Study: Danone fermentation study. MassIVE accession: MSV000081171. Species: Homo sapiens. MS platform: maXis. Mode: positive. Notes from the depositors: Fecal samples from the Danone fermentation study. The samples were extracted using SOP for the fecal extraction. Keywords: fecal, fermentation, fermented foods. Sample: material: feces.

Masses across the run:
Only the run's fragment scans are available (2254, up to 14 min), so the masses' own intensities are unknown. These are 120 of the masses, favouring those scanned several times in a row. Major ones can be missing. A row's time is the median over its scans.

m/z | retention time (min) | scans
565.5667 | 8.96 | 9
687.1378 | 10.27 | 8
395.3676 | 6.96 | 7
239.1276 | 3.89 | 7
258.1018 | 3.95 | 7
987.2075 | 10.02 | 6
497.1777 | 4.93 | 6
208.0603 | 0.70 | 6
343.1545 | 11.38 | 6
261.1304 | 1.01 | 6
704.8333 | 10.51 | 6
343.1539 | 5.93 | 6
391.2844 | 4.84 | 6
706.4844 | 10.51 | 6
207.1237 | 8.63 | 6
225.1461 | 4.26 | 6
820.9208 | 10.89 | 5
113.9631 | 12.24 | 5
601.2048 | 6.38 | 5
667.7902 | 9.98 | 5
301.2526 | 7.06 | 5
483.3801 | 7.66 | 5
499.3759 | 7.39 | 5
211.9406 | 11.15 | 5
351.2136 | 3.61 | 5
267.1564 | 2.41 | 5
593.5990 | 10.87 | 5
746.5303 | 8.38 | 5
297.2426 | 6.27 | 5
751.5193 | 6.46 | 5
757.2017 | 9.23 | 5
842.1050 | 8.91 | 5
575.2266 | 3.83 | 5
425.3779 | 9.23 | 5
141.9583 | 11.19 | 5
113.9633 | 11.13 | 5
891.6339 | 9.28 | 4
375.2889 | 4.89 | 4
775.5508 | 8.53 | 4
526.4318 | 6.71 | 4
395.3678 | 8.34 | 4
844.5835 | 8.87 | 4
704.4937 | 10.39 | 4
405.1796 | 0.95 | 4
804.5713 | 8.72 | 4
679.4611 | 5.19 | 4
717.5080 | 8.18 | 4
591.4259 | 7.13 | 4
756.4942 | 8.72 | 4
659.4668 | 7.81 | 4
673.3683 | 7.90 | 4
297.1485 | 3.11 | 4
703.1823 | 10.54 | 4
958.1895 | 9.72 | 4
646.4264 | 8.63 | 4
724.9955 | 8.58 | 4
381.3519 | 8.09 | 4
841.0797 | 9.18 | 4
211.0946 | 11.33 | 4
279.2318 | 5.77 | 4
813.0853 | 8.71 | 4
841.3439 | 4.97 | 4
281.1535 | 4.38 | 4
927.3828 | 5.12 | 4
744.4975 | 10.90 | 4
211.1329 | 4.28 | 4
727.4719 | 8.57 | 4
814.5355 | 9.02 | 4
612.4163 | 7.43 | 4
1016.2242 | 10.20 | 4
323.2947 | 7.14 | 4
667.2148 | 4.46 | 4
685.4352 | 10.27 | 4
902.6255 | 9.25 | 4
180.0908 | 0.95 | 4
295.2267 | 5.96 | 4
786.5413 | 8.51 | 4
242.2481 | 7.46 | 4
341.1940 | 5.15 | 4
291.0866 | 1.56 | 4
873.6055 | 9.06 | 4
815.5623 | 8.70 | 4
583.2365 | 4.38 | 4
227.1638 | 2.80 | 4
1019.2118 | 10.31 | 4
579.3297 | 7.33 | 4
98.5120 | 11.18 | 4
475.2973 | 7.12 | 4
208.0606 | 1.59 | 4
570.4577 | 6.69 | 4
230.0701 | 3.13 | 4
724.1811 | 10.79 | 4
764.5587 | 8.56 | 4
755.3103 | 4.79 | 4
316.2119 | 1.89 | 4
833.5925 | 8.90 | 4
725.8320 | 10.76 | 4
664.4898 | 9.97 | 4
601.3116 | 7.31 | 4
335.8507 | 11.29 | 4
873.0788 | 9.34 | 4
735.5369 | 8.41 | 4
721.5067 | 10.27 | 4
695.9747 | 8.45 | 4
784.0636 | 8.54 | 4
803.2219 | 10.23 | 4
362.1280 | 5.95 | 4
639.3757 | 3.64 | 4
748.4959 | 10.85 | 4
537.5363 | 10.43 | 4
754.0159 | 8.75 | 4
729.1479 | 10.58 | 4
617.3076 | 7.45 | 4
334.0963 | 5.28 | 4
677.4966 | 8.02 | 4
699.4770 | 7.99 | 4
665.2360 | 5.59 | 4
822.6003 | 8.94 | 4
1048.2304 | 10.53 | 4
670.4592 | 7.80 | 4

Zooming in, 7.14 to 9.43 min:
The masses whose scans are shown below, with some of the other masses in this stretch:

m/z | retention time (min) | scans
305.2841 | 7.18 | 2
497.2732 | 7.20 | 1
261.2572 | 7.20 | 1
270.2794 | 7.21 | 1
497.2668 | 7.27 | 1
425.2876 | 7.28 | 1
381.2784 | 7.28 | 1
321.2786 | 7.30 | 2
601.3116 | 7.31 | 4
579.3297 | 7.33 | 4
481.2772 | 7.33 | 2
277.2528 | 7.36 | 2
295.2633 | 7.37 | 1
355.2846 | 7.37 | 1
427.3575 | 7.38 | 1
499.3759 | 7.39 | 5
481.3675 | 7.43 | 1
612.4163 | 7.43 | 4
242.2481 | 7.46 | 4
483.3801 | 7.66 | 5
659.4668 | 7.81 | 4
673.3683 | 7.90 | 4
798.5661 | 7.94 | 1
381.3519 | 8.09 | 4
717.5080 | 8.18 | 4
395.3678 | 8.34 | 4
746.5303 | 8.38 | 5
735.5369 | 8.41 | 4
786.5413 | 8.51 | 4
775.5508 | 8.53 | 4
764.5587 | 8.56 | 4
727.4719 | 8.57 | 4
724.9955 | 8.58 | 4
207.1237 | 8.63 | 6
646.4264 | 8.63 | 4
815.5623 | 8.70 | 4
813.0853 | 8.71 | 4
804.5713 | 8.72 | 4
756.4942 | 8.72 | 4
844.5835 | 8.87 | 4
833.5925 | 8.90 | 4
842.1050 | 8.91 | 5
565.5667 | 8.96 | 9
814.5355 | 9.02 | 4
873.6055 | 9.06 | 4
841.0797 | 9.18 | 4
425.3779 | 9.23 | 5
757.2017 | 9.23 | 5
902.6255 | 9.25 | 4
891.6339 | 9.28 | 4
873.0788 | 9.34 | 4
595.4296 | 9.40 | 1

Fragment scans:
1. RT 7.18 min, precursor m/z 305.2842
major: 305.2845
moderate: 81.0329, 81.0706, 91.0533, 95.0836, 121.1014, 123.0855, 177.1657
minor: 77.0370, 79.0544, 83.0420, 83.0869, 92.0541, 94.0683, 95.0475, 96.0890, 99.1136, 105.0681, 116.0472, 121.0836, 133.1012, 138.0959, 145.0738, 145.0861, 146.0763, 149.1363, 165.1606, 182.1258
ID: Tentative composition C21H37O+.

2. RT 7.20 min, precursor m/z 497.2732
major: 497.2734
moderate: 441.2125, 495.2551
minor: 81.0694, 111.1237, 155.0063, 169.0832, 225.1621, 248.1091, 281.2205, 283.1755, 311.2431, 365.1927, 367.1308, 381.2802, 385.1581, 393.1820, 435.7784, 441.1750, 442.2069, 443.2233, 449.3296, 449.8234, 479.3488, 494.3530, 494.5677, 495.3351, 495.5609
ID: Small ions: 81.0694 C6H9+.

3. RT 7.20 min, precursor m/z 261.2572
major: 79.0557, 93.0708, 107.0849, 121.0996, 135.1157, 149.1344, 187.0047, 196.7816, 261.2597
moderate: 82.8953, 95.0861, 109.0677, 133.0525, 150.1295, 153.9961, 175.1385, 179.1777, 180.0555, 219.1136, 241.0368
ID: The ion is C19H33+. This scan alone may not settle the call.

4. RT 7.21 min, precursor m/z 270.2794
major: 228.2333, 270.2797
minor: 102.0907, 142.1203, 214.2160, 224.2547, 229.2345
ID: The ion is C17H36NO+. This scan alone may not settle the call.

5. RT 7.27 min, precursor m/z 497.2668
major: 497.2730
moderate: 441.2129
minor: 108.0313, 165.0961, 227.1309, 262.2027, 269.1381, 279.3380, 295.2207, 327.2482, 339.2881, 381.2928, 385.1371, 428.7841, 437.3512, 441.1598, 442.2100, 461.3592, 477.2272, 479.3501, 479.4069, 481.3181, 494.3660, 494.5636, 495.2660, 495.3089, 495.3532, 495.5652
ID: No annotation.

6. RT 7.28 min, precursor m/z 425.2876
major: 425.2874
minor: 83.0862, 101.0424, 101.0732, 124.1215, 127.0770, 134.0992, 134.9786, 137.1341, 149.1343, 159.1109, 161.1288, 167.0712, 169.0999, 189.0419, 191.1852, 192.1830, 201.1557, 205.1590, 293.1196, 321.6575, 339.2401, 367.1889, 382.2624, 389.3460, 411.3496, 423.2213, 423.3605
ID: Tentative composition C22H42NaO6+. This scan alone may not settle the call.

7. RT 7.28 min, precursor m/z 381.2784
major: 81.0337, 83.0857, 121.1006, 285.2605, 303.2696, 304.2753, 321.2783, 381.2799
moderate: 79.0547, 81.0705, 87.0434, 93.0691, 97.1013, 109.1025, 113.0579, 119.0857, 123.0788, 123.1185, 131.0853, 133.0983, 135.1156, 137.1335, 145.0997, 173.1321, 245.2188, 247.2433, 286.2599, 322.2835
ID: Tentative formulas, best first: C26H37O2+ 0.75. If C26H37O2+: assigned product ions: 173.1321 C13H17+, 131.0853 C10H11+, 121.1006 C9H13+, 119.0857 C9H11+, 97.1013 C7H13+, 93.0691 C7H9+, 87.0434 C4H7O2+, 83.0857 C6H11+, 81.0705 C6H9+, 81.0337 C5H5O+, 79.0547 C6H7+.

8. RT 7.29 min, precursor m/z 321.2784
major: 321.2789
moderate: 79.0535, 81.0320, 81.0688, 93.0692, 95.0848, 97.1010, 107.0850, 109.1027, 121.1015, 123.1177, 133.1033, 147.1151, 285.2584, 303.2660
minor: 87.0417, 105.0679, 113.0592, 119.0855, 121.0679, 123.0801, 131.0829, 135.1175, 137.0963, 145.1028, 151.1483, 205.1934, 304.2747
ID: Tentatively the lipid FA 21:3 (C21H36O2, [M+H]+). (p = 0.56).
Fragment ions:
321.2789 = precursor
304.2747 = C21H36O+•
285.2584 = C21H33+ loss of 2 H2O
151.1483 = C11H19+
137.0963 = C9H13O+
135.1175 = C10H15+
123.0801 = C8H11O+
121.1015 = C9H13+
119.0855 = C9H11+
113.0592 = C6H9O2+
107.0850 = C8H11+
97.1010 = C7H13+
95.0848 = C7H11+
93.0692 = C7H9+
81.0688 = C6H9+
79.0535 = C6H7+

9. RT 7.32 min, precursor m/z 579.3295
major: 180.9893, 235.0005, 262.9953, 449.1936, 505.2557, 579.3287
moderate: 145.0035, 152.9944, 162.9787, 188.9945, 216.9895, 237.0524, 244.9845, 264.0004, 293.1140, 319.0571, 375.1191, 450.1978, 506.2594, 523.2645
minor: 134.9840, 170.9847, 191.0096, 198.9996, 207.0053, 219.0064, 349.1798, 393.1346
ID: Tentative composition C28H52O10P+. (p = 0.67).
Fragment ions:
579.3287 = precursor
523.2645 = C24H44O10P+ loss of C4H8
505.2557 = C24H42O9P+ loss of C4H10O
449.1936 = C20H34O9P+
293.1140 = C12H22O6P+
262.9953 = C8H8O8P+
244.9845 = C8H6O7P+
237.0524 = C8H14O6P+
235.0005 = C7H8O7P+
216.9895 = C7H6O6P+
207.0053 = C6H8O6P+
198.9996 = C4H8O7P+
191.0096 = C6H8O5P+
188.9945 = C6H6O5P+
180.9893 = C4H6O6P+
170.9847 = C6H4O4P+
162.9787 = C4H4O5P+
152.9944 = C3H6O5P+
134.9840 = C3H4O4P+

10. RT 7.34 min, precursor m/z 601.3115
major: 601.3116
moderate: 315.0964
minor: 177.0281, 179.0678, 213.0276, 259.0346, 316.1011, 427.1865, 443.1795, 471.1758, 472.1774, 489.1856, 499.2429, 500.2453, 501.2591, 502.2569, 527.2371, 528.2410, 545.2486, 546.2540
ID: C28H51NaO10P+; most likely C28H51O10P as [M+Na]+. No structure assigned. (p = 0.84).
Fragment ions:
601.3116 = precursor
545.2486 = C24H43NaO10P+ loss of C4H8
527.2371 = C24H41NaO9P+ loss of C4H10O
489.1856 = C20H35NaO10P+
471.1758 = C20H33NaO9P+
443.1795 = C19H33NaO8P+
427.1865 = C19H33NaO7P+
315.0964 = C12H21NaO6P+
259.0346 = C8H13NaO6P+
213.0276 = C7H11NaO4P+
179.0678 = C8H12NaO3+
177.0281 = C4H11NaO4P+

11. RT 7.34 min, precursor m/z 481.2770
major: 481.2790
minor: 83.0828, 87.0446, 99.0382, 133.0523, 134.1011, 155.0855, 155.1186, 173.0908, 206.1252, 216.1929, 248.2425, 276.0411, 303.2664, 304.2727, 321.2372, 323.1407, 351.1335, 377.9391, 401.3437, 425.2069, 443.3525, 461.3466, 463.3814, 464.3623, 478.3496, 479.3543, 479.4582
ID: Tentative composition C24H42NaO8+. Another ion of the same compound would help confirm this.

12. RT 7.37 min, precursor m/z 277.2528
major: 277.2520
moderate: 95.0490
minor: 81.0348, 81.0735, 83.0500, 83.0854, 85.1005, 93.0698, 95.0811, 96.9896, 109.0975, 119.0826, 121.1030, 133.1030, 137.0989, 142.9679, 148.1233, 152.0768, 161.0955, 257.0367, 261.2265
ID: Tentative composition C19H33O+.

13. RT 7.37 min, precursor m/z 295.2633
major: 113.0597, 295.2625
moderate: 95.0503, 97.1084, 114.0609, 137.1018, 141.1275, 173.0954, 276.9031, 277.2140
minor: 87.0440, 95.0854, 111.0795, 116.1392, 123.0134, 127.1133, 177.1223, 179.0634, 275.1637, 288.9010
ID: Tentative composition C19H35O2+.

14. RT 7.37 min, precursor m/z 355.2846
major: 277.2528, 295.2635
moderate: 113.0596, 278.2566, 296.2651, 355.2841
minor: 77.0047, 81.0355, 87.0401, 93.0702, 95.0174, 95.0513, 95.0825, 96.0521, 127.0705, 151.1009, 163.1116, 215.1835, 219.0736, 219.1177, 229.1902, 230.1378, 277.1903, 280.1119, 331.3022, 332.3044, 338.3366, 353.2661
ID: Neutral losses: C2H4O2 to 295.2635. Tentative formulas, best first: C21H39O4+ 0.74. Top candidate: [M+H]+ of C21H38O4. If C21H39O4+: assigned ions: 295.2635 C19H35O2+, 277.2528 C19H33O+, 113.0596 C6H9O2+.

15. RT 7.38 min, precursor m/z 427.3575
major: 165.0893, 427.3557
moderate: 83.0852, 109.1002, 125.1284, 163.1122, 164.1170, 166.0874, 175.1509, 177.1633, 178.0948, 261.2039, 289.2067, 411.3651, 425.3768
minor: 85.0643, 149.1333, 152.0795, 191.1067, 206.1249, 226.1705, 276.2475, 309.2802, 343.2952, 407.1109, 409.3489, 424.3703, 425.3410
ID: Tentative composition C29H47O2+.

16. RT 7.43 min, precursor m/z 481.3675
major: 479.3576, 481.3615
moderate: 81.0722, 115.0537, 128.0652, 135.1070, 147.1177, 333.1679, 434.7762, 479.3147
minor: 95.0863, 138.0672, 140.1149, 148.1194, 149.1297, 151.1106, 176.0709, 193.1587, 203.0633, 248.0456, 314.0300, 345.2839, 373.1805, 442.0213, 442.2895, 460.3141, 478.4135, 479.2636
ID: Small ions: 115.0537 C9H7+, 95.0863 C7H11+.

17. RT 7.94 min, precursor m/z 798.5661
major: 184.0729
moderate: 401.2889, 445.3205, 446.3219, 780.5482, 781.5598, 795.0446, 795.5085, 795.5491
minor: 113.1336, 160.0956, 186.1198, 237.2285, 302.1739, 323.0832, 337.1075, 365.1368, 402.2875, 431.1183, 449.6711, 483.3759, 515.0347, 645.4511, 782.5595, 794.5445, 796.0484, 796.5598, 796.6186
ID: Probably PC 36:4;O, C44H80NO9P, as [M+H]+. (p = 0.75).
Fragment ions:
781.5598 = C44H80NO8P+•
780.5482 = C44H79NO8P+ loss of H2O
645.4511 = C35H66O8P+
401.2889 = C22H41O6+
337.1075 = C20H17O5+
184.0729 = C5H15NO4P+
160.0956 = C7H14NO3+

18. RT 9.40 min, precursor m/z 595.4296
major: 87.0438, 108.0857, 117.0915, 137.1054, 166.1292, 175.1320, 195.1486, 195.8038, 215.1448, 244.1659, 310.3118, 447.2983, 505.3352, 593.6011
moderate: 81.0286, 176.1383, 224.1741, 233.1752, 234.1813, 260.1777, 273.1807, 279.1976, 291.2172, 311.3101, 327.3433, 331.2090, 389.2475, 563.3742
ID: Small ions: 117.0915 C6H13O2+, 87.0438 C4H7O2+.

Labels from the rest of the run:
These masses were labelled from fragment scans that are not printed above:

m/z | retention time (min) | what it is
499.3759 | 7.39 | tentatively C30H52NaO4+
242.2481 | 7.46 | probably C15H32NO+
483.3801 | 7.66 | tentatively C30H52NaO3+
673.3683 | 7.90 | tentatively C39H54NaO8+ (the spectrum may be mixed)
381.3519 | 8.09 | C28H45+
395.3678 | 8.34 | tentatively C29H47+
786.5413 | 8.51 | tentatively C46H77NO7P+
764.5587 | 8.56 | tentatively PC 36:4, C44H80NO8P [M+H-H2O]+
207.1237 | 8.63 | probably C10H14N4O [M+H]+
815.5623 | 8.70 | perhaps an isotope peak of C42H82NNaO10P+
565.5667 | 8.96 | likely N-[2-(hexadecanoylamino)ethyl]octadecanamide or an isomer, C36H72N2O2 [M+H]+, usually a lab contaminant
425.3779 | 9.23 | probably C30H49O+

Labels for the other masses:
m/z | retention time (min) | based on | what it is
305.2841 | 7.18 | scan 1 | tentatively C21H37O+
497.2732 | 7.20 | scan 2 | unknown
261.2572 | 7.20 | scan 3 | probably C19H33+
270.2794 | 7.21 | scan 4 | probably C17H36NO+
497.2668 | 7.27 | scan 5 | unknown
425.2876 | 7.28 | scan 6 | tentatively C22H42NaO6+
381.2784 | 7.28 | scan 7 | unknown
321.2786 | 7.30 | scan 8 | tentatively FA 21:3, C21H36O2 [M+H]+
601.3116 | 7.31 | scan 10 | probably C28H51O10P [M+Na]+
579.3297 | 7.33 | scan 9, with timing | probably [M+H]+ of the molecule that gives 601.3116 (C28H51O10P)
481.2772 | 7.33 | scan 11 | tentatively C24H42NaO8+
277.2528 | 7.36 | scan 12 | tentatively C19H33O+
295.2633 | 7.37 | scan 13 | tentatively C19H35O2+
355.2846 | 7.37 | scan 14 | unknown
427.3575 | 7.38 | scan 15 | tentatively C29H47O2+
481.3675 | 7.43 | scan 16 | unknown
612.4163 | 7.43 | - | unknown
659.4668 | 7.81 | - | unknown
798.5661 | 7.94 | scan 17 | likely PC 36:4;O, C44H80NO9P [M+H]+
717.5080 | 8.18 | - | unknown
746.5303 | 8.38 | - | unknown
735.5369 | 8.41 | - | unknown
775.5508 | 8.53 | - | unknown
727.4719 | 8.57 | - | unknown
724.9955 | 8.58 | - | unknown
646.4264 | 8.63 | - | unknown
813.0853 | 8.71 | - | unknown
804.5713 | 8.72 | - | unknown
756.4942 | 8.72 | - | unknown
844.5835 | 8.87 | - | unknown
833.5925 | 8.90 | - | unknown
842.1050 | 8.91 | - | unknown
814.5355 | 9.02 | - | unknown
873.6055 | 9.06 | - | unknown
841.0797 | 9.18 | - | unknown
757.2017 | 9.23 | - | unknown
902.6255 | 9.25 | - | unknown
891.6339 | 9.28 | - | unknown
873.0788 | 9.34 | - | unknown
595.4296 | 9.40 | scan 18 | unknown

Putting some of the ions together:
- At 7.31 min, 2 masses probably come from one molecule, C28H51O10P: 601.3116 [M+Na]+ and 579.3297 [M+H]+.